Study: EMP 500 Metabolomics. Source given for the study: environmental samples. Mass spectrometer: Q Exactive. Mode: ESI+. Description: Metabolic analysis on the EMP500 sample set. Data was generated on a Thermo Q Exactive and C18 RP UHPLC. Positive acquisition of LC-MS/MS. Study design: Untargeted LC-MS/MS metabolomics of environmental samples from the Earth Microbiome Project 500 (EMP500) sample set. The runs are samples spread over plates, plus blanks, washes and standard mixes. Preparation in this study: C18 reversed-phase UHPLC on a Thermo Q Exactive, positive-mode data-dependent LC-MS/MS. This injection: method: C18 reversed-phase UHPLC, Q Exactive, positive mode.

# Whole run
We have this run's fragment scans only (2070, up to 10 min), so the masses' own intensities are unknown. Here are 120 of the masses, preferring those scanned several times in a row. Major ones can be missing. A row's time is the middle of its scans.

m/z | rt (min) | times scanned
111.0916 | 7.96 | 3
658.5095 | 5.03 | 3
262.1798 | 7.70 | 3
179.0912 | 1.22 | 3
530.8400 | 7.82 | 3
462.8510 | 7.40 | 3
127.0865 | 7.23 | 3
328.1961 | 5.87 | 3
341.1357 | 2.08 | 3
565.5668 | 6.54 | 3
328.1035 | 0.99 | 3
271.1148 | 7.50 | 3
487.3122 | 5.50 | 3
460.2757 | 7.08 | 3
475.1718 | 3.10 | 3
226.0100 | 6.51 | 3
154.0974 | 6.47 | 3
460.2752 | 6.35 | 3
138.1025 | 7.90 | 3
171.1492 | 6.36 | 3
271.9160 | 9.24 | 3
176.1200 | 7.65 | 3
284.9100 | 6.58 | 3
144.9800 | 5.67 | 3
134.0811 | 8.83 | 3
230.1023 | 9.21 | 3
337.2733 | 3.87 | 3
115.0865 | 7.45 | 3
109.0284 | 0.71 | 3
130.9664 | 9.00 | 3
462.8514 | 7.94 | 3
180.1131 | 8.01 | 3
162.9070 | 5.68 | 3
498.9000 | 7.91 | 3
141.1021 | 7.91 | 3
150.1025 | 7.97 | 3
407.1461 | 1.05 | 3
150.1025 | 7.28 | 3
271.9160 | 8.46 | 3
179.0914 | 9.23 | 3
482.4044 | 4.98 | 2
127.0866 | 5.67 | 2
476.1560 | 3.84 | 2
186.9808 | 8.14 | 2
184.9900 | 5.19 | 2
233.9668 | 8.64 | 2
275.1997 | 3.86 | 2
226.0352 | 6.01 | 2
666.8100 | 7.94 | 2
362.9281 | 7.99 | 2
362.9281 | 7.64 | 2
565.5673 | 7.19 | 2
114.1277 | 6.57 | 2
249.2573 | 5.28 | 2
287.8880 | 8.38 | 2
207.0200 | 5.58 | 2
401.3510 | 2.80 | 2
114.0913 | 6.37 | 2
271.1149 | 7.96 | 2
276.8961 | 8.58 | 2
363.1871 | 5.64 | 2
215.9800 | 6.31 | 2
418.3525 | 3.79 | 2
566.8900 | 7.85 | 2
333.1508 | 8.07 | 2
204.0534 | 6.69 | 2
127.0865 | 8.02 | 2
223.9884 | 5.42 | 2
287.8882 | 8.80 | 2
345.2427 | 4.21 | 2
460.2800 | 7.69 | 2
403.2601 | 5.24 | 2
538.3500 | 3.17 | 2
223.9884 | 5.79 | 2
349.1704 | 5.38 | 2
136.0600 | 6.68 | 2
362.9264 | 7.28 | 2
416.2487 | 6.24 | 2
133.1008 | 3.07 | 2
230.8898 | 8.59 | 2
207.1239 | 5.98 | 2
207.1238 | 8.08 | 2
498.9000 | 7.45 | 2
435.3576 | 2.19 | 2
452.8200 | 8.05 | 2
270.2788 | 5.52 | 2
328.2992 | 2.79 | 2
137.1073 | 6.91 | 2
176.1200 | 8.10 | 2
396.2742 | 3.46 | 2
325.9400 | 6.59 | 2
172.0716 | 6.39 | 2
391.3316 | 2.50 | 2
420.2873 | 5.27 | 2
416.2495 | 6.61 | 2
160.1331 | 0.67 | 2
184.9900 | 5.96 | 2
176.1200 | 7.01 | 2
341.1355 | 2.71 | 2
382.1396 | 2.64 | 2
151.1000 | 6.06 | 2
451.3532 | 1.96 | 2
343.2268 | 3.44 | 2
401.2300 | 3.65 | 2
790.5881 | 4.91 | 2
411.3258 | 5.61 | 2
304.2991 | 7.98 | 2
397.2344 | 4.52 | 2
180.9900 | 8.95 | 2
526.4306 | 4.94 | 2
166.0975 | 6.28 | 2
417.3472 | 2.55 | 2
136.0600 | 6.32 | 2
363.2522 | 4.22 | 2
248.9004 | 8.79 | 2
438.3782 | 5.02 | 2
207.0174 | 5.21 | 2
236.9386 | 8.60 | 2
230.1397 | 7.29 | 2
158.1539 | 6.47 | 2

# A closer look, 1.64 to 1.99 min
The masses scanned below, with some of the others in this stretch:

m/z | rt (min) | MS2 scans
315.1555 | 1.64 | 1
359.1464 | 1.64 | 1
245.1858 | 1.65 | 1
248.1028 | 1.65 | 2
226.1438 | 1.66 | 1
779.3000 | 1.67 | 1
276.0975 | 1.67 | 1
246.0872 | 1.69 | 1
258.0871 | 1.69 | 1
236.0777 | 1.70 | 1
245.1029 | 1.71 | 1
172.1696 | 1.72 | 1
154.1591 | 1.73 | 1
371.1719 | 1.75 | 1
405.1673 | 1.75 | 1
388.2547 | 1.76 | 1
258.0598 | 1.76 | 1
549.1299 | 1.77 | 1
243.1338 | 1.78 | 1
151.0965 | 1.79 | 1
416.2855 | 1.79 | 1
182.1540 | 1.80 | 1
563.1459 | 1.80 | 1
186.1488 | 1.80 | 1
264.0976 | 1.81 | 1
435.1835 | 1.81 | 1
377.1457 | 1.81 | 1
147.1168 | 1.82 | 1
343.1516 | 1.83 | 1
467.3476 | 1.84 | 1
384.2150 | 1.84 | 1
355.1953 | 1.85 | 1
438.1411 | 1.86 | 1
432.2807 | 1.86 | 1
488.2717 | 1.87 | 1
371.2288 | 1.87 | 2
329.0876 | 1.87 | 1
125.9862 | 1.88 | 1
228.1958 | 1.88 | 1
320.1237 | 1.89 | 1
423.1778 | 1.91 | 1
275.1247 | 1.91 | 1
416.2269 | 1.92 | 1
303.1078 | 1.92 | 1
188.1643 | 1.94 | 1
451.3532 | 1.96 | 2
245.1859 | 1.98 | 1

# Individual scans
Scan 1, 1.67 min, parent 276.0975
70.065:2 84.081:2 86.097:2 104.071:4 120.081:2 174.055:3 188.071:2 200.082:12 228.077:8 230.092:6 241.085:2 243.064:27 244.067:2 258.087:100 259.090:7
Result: Likely formula C13H13N3O4 ([M+H]+, ion C13H14N3O4+).
Peak formulas, by exact mass:
258.087 C13H12N3O3+ (H2O lost)
243.064 C12H9N3O3+•
230.092 C12H12N3O2+ (CH2O2 lost)
228.077 C12H10N3O2+ (CH4O2 lost)
200.082 C11H10N3O+ (C2H4O3 lost)

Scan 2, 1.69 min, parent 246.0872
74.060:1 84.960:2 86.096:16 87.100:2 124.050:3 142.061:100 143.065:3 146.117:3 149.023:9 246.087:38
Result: Tentative composition C12H12N3O3+. This ion alone may not settle the call.
Peak formulas, by exact mass:
246.087 precursor
149.023 C8H5O3+ (C4H7N3 lost)
142.061 C5H8N3O2+

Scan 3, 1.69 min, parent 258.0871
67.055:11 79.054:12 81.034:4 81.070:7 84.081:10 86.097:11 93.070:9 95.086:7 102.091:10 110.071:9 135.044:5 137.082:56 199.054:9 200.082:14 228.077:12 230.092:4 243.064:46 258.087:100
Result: Mass differences fit CH2O to 228.077. By mass alone: 137.082 C6H9N4+, 110.071 C5H8N3+, 102.091 C5H12NO+, 95.086 C7H11+, 93.070 C7H9+, 86.097 C5H12N+, 84.081 C5H10N+, 81.070 C6H9+, 81.034 C5H5O+, 79.054 C6H7+, 67.055 C5H7+. Possible markers: 110.071 (histidine immonium), 86.097 (leucine or isoleucine immonium), 84.081 (lysine or pipecolate immonium). Formula: undetermined. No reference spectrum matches.

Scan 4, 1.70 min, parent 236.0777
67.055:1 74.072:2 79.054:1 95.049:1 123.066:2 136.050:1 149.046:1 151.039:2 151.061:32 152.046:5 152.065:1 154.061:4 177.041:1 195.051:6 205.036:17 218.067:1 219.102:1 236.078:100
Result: Likely formula C9H9N5O3 ([M+H]+, ion C9H10N5O3+).
Peak formulas, by exact mass:
236.078 precursor
218.067 C9H8N5O2+ (H2O lost)
205.036 C8H5N4O3+ (CH5N lost)
195.051 C7H7N4O3+ (C2H3N lost)
154.061 C6H8N3O2+ (C3H2N2O lost)
152.046 C6H6N3O2+ (C3H4N2O lost)
151.061 C6H7N4O+ (C3H3NO2 lost)
123.066 C5H7N4+

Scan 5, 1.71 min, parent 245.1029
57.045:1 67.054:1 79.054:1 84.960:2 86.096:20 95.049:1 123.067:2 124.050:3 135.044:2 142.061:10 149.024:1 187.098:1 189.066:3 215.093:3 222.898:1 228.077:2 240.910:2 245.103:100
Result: Likely formula C12H12N4O2 ([M+H]+, ion C12H13N4O2+).
Peak formulas, by exact mass:
245.103 precursor
228.077 C12H10N3O2+ (NH3 lost)
215.093 C11H11N4O+ (CH2O lost)
189.066 C10H9N2O2+ (C2H4N2 lost)
187.098 C10H11N4+ (C2H2O2 lost)
142.061 C5H8N3O2+
135.044 C8H7O2+
124.050 C5H6N3O+
123.067 C5H7N4+
95.049 C6H7O+
79.054 C6H7+
67.054 C5H7+
57.045 C2H5N2+

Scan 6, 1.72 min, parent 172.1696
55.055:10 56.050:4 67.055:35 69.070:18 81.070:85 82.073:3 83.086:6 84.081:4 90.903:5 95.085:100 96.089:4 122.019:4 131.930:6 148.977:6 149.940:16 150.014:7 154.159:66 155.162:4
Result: Likely formula C10H21NO ([M+H]+, ion C10H22NO+).
Peak formulas, by exact mass:
154.159 C10H20N+ (H2O lost)
95.085 C7H11+
84.081 C5H10N+ (C5H12O lost)
83.086 C6H11+ (C4H11NO lost)
81.070 C6H9+
69.070 C5H9+
67.055 C5H7+
55.055 C4H7+

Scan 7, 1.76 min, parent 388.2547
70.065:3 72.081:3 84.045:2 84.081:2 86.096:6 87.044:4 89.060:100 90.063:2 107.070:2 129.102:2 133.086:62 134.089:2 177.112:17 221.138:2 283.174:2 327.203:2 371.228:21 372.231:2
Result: [M+NH4]+ of C16H34O9, probably Octaethylene glycol, OCCOCCOCCOCCOCCOCCOCCOCCO.
Candidates for C16H34O9 [M+NH4]+, with the chance of each:
Octaethylene glycol, OCCOCCOCCOCCOCCOCCOCCOCCO (0.90)
none of these (0.10)
Peak formulas, by exact mass:
371.228 C16H35O9+ (NH3 lost)
177.112 C8H17O4+ (piece *CCOCCOCCOCCO)
133.086 C6H13O3+ (piece *CCOCCOCCO)
89.060 C4H9O2+ (piece *CCOCCO)
87.044 C4H7O2+

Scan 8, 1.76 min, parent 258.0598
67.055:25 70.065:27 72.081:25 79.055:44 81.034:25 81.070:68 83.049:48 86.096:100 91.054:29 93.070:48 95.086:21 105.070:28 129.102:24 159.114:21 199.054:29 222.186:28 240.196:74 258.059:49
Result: Comes out with scan 4, and together they fit one molecule, C9H9N5O3, as [M+H]+ there and [M+Na]+ here. From this scan alone: By mass alone: 105.070 C8H9+, 93.070 C7H9+, 91.054 C7H7+, 83.049 C5H7O+, 81.034 C5H5O+, 79.055 C6H7+, 72.081 C4H10N+, 70.065 C4H8N+, 67.055 C5H7+. Possible markers: 91.054 (benzyl or tropylium), 70.065 (proline immonium). Formula: undetermined. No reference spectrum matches.

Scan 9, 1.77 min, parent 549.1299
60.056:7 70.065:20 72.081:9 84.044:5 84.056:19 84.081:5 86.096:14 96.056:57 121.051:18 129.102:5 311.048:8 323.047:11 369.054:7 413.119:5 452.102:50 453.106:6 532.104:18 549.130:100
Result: C18H20F3N8O9+ fits the precursor's mass; [M+H]+ of C18H19F3N8O9. Structure not assigned.
Peak formulas, by exact mass:
549.130 precursor
532.104 C18H17F3N7O9+ (NH3 lost)
452.102 C15H17F3N5O8+ (C3H3N3O lost)
129.102 C6H13N2O+
121.051 C5H5N4+
96.056 C4H6N3+
86.096 C5H12N+
84.081 C5H10N+
84.056 C3H6N3+
84.044 C4H6NO+
72.081 C4H10N+
70.065 C4H8N+

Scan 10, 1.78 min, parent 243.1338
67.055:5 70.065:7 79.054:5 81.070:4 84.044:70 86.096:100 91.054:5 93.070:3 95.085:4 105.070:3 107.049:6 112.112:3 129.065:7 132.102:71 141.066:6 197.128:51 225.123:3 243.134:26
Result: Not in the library, but it fragments like Pyroglutamylvaline (CC(C)C(NC(=O)C1CCC(=O)N1)C(=O)O) offset by +14.0157 = +CH2. Ion C11H19N2O4+, neutral C11H18N2O4. Reads as one more CH2 (methylated form or homolog). Treat the relationship as a lead only.
Peak formulas, by exact mass:
243.134 precursor
225.123 C11H17N2O3+ (H2O lost)
197.128 C10H17N2O2+ (CH2O2 lost)
132.102 C6H14NO2+
129.065 C5H9N2O2+
86.096 C5H12N+
84.044 C4H6NO+
70.065 C4H8N+

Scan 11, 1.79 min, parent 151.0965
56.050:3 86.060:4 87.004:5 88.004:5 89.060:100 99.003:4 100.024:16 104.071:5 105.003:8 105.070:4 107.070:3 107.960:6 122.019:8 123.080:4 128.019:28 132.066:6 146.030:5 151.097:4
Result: Likely formula C6H14O4 ([M+H]+, ion C6H15O4+).
Candidates for C6H14O4 [M+H]+, with the chance of each:
Triethylene glycol, OCCOCCOCCO (0.55)
none of these (0.45)
Peak formulas, by exact mass:
151.097 precursor
89.060 C4H9O2+ (C2H6O2 lost)

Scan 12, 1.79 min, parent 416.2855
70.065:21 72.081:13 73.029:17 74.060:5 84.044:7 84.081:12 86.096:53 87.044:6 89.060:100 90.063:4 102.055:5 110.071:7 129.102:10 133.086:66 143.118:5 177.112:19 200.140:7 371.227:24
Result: Tentative composition C18H42NO9+. This scan alone may not settle the call.
Peak formulas, by exact mass:
371.227 C16H35O9+ (C2H7N lost)
177.112 C8H17O4+
133.086 C6H13O3+
89.060 C4H9O2+
87.044 C4H7O2+
73.029 C3H5O2+

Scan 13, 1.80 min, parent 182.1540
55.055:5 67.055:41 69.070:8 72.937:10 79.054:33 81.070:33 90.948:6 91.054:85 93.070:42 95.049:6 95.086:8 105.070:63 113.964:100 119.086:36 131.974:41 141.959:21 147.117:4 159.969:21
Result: Ion formula C11H20NO+; adduct and structure open.
Peak formulas, by exact mass:
147.117 C11H15+ (H2O + NH3 lost)
119.086 C9H11+
105.070 C8H9+
95.086 C7H11+ (C4H9NO lost)
95.049 C6H7O+ (C5H13N lost)
93.070 C7H9+ (C4H11NO lost)
91.054 C7H7+
81.070 C6H9+
79.054 C6H7+
69.070 C5H9+
67.055 C5H7+
55.055 C4H7+

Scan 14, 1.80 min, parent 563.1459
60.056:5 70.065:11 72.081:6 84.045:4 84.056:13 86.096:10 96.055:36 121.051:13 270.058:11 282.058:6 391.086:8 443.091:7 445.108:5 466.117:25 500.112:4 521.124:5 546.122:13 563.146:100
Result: Mass differences fit NH3 to 546.122. By mass alone: 121.051 C5H5N4+, 96.055 C4H6N3+, 86.096 C5H12N+, 84.056 C3H6N3+, 84.045 C4H6NO+, 72.081 C4H10N+, 70.065 C4H8N+. Possible markers: 86.096 (leucine or isoleucine immonium), 70.065 (proline immonium). Formula: undetermined. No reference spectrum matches.

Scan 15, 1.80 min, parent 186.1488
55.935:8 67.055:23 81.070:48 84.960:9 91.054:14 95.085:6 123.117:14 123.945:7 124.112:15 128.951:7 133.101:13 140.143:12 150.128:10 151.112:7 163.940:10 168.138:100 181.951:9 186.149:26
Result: Likely formula C10H19NO2 ([M+H]+, ion C10H20NO2+).
Candidates for C10H19NO2 [M+H]+, with the chance of each:
Atagabalin, CC1CC(CN)(CC(=O)O)CC1C (0.20)
10-iminodecanoic acid, N=CCCCCCCCCC(=O)O (0.13)
none of these (0.67)
Peak formulas, by exact mass:
186.149 precursor
168.138 C10H18NO+ (H2O lost)
151.112 C10H15O+ (H2O + NH3 lost)
150.128 C10H16N+ (2 H2O lost)
140.143 C9H18N+ (CH2O2 lost)
133.101 C10H13+ (2 H2O + NH3 lost)
124.112 C8H14N+ (C2H6O2 lost)
123.117 C9H15+ (CH5NO2 lost)
95.085 C7H11+ (C3H9NO2 lost)
91.054 C7H7+
81.070 C6H9+
67.055 C5H7+

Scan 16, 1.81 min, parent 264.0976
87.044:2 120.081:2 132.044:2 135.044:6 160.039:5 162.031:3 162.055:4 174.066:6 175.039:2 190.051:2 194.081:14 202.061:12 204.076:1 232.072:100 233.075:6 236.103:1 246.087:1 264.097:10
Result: Likely formula C12H13N3O4 ([M+H]+, ion C12H14N3O4+).
Candidates for C12H13N3O4 [M+H]+, with the chance of each:
COC1(Cc2ccc3c(c2)OCO3)N=C(N)NC1=O (in silico) (0.12)
none of these (0.88)
Peak formulas, by exact mass:
264.097 precursor
232.072 C11H10N3O3+ (CH4O lost)
202.061 C10H8N3O2+ (C2H6O2 lost)
194.081 C10H12NO3+ (C2H2N2O lost)
174.066 C9H8N3O+ (C3H6O3 lost)
162.055 C9H8NO2+
160.039 C9H6NO2+
135.044 C8H7O2+

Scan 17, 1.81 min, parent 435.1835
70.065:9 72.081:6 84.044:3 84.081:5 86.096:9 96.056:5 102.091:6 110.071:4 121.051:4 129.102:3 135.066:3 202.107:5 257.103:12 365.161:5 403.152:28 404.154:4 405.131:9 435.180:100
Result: By mass alone: 135.066 C6H7N4+, 129.102 C6H13N2O+, 121.051 C5H5N4+, 110.071 C5H8N3+, 102.091 C5H12NO+, 96.056 C4H6N3+, 86.096 C5H12N+, 84.081 C5H10N+, 84.044 C4H6NO+, 72.081 C4H10N+, 70.065 C4H8N+. Possible markers: 86.096 (leucine or isoleucine immonium), 84.081 (lysine or pipecolate immonium), 70.065 (proline immonium). Formula: undetermined. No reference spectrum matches.

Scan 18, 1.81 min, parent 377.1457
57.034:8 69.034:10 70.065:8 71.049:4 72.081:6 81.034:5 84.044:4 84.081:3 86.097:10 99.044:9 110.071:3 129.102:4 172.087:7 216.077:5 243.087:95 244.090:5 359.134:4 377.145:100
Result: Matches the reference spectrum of Riboflavin. Formula C17H20N4O6, ion [M+H]+, structure O=c1[nH]c(=O)nc2n(CC(O)C(O)C(O)CO)c3cc(C)c(C)cc3nc1-2.
Peak formulas, by exact mass:
377.145 precursor
359.134 C17H19N4O5+ (H2O lost)
243.087 C12H11N4O2+ (piece *n1c2nc(=O)[nH]c(=O)c-2nc2cc(C)c(C)cc21)
216.077 C11H10N3O2+
172.087 C10H10N3+
99.044 C5H7O2+
81.034 C5H5O+
71.049 C4H7O+
69.034 C4H5O+
57.034 C3H5O+

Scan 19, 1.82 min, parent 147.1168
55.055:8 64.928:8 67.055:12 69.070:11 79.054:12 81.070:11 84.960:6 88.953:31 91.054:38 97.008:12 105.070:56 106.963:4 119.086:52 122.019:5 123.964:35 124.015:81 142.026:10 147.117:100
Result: Tentative composition C11H15+. This ion alone may not settle the call.
Peak formulas, by exact mass:
147.117 precursor
119.086 C9H11+ (C2H4 lost)
105.070 C8H9+ (C3H6 lost)
91.054 C7H7+ (C4H8 lost)
81.070 C6H9+ (C5H6 lost)
79.054 C6H7+ (C5H8 lost)
69.070 C5H9+ (C6H6 lost)
67.055 C5H7+ (C6H8 lost)
55.055 C4H7+ (C7H8 lost)

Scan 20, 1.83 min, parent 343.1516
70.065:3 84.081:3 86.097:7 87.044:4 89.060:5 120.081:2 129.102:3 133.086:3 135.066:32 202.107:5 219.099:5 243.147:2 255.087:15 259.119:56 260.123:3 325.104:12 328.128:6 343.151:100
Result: By mass alone: 135.066 C6H7N4+, 133.086 C6H13O3+, 89.060 C4H9O2+, 87.044 C4H7O2+, 86.097 C5H12N+, 84.081 C5H10N+. Formula: undetermined. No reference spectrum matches.

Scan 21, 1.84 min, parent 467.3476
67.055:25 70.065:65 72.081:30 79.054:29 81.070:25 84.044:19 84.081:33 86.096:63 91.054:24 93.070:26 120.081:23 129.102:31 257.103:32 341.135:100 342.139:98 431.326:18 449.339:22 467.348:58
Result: Tentative composition C26H47N2O5+. This ion alone may not settle the call.
Peak formulas, by exact mass:
467.348 precursor
449.339 C26H45N2O4+ (H2O lost)
431.326 C26H43N2O3+ (2 H2O lost)
129.102 C6H13N2O+
120.081 C8H10N+
93.070 C7H9+
91.054 C7H7+
86.096 C5H12N+
84.081 C5H10N+
84.044 C4H6NO+
81.070 C6H9+
79.054 C6H7+
72.081 C4H10N+
70.065 C4H8N+
67.055 C5H7+

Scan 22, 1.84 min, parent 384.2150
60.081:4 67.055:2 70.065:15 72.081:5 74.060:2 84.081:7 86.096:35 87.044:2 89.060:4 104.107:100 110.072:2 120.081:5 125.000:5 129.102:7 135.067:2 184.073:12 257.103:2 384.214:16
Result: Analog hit: LPC 10:0 | [M+H]+ | delta -28.0313 | -C2H4. Likely C16H34NO7P, observed as [M+H]+. Treat the relationship as a lead only.
Peak formulas, by exact mass:
384.214 precursor
184.073 C5H15NO4P+
125.000 C2H6O4P+
104.107 C5H14NO+
87.044 C4H7O2+
86.096 C5H12N+
84.081 C5H10N+
74.060 C3H8NO+
72.081 C4H10N+
70.065 C4H8N+
67.055 C5H7+
60.081 C3H10N+

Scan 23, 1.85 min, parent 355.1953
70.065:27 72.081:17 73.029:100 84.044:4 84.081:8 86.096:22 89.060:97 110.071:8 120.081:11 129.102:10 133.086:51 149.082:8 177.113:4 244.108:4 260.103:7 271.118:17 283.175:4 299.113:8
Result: By mass alone: 149.082 C7H9N4+, 133.086 C6H13O3+, 129.102 C6H13N2O+, 120.081 C8H10N+, 110.071 C5H8N3+, 89.060 C4H9O2+, 86.096 C5H12N+, 84.081 C5H10N+, 73.029 C3H5O2+, 72.081 C4H10N+, 70.065 C4H8N+. Possible markers: 133.086 (polyethylene glycol unit), 89.060 (polyethylene glycol unit), 86.096 (leucine or isoleucine immonium). Formula: undetermined. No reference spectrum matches.

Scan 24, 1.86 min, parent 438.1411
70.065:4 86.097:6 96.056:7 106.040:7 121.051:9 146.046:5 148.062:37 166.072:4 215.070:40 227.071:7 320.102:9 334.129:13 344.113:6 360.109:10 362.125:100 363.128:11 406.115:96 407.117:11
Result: Likely formula C21H19N5O6 ([M+H]+, ion C21H20N5O6+).
Peak formulas, by exact mass:
406.115 C20H16N5O5+ (CH4O lost)
362.125 C19H16N5O3+ (C2H4O3 lost)
360.109 C19H14N5O3+ (C2H6O3 lost)
320.102 C18H14N3O3+
227.071 C14H11O3+
215.070 C13H11O3+
148.062 C6H6N5+
146.046 C6H4N5+
121.051 C5H5N4+
106.040 C5H4N3+
96.056 C4H6N3+
86.097 C5H12N+
70.065 C4H8N+

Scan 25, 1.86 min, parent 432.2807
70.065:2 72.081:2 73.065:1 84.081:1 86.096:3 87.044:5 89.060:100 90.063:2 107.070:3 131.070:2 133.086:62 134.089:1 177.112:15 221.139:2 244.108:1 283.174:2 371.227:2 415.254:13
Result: [M+NH4]+ of C18H38O10, probably Nonaethylene glycol, OCCOCCOCCOCCOCCOCCOCCOCCOCCO.
Candidates for C18H38O10 [M+NH4]+, with the chance of each:
Nonaethylene glycol, OCCOCCOCCOCCOCCOCCOCCOCCOCCO (0.88)
none of these (0.12)
Peak formulas, by exact mass:
415.254 C18H39O10+ (NH3 lost)
177.112 C8H17O4+ (piece *CCOCCOCCOCCO)
133.086 C6H13O3+ (piece *CCOCCOCCO)
89.060 C4H9O2+ (piece *CCOCCO)
87.044 C4H7O2+

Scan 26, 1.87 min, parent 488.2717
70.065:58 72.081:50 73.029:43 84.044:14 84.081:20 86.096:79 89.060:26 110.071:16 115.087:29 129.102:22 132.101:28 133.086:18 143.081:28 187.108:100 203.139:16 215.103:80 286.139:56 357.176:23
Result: Likely formula C21H37N5O8 ([M+H]+, ion C21H38N5O8+). This scan alone may not settle the call.
Peak formulas, by exact mass:
357.176 C15H25N4O6+
286.139 C12H20N3O5+
215.103 C9H15N2O4+
203.139 C9H19N2O3+
187.108 C8H15N2O3+
143.081 C6H11N2O2+
133.086 C6H13O3+
132.101 C6H14NO2+
129.102 C6H13N2O+
115.087 C5H11N2O+
110.071 C5H8N3+
89.060 C4H9O2+
86.096 C5H12N+
84.081 C5H10N+
84.044 C4H6NO+
73.029 C3H5O2+
72.081 C4H10N+
70.065 C4H8N+

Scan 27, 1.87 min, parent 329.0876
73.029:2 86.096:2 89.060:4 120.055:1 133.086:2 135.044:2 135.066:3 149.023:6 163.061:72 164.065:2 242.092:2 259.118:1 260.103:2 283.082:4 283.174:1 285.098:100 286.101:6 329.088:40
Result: Tentative composition C15H13N4O5+.
Peak formulas, by exact mass:
329.088 precursor
285.098 C14H13N4O3+ (CO2 lost)
283.082 C14H11N4O3+ (CH2O2 lost)
163.061 C7H7N4O+
149.023 C8H5O3+

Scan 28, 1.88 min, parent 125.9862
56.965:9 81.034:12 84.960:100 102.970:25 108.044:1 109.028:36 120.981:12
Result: Likely calcium adduct ion: CaC3H4NO2+.

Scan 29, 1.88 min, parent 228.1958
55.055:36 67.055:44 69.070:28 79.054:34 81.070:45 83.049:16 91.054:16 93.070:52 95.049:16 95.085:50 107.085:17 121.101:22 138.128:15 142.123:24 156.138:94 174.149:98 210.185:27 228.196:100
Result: Ion formula C13H26NO2+; adduct and structure open.
Peak formulas, by exact mass:
228.196 precursor
210.185 C13H24NO+ (H2O lost)
174.149 C9H20NO2+ (C4H6 lost)
156.138 C9H18NO+ (C4H8O lost)
142.123 C8H16NO+ (C5H10O lost)
138.128 C9H16N+ (C4H10O2 lost)
121.101 C9H13+
107.085 C8H11+
95.085 C7H11+
95.049 C6H7O+
93.070 C7H9+
91.054 C7H7+
83.049 C5H7O+
81.070 C6H9+
79.054 C6H7+
69.070 C5H9+
67.055 C5H7+
55.055 C4H7+

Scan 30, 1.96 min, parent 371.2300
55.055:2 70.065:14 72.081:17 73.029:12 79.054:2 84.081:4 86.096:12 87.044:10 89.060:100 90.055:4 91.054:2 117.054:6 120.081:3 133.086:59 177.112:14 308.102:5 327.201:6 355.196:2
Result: By mass alone: 133.086 C6H13O3+, 117.054 C5H9O3+, 89.060 C4H9O2+, 87.044 C4H7O2+, 86.096 C5H12N+, 73.029 C3H5O2+, 72.081 C4H10N+, 70.065 C4H8N+. Possible markers: 133.086 (polyethylene glycol unit), 89.060 (polyethylene glycol unit). Formula: undetermined. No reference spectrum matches.

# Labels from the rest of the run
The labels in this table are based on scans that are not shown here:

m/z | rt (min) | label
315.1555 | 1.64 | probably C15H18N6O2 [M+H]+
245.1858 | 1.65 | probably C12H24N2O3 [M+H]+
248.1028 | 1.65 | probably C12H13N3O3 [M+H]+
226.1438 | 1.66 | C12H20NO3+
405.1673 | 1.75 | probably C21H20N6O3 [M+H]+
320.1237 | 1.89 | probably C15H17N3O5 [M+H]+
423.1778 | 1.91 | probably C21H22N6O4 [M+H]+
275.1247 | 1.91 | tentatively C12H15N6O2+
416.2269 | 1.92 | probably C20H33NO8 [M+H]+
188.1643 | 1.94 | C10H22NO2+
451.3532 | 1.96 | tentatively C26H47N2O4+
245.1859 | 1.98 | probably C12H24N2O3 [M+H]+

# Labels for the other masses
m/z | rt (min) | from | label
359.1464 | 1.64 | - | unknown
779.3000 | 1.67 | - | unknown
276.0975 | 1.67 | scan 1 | probably C13H13N3O4 [M+H]+
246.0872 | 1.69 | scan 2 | tentatively C12H12N3O3+
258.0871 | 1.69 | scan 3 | unknown
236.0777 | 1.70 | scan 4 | probably C9H9N5O3 [M+H]+
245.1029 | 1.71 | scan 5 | probably C12H12N4O2 [M+H]+
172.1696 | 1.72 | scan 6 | probably C10H21NO [M+H]+
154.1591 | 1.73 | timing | probably [M+H-H2O]+ of the molecule that gives 172.1696 (C10H21NO)
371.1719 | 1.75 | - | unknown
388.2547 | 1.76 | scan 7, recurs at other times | likely Octaethylene glycol, C16H34O9 [M+NH4]+, usually a lab contaminant (perhaps background, or a peak's tail)
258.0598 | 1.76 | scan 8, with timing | probably [M+Na]+ of the molecule that gives 236.0777 (C9H9N5O3)
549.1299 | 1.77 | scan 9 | probably C18H19F3N8O9 [M+H]+
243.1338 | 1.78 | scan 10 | C11H19N2O4+
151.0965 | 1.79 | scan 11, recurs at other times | probably C6H14O4 [M+H]+ (perhaps background, or a peak's tail)
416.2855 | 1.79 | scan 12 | tentatively C18H42NO9+
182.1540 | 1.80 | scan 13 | C11H20NO+
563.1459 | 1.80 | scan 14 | unknown
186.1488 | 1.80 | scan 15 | probably C10H19NO2 [M+H]+
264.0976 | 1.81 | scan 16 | probably C12H13N3O4 [M+H]+
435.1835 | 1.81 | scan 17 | unknown
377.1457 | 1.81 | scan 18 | putatively Riboflavin, C17H20N4O6 [M+H]+
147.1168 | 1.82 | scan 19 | tentatively C11H15+
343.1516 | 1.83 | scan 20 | unknown
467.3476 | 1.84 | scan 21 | tentatively C26H47N2O5+
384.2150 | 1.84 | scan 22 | probably C16H34NO7P [M+H]+
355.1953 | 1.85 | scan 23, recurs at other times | unknown (perhaps background, or a peak's tail)
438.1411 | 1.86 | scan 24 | probably C21H19N5O6 [M+H]+
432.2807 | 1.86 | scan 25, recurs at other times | likely Nonaethylene glycol, C18H38O10 [M+NH4]+, usually a lab contaminant (perhaps background, or a peak's tail)
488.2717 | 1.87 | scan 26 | probably C21H37N5O8 [M+H]+
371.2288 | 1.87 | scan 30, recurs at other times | unknown (perhaps background, or a peak's tail)
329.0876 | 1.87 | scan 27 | tentatively C15H13N4O5+
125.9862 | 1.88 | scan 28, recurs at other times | probably a calcium adduct ion (perhaps background, or a peak's tail)
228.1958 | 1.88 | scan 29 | C13H26NO2+
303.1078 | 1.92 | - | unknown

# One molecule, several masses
- At 1.70 min, 2 masses probably come from one molecule, C9H9N5O3: 236.0777 [M+H]+ and 258.0598 [M+Na]+.
- At 1.72 min, 2 masses probably come from one molecule, C10H21NO: 172.1696 [M+H]+ and 154.1591 [M+H-H2O]+.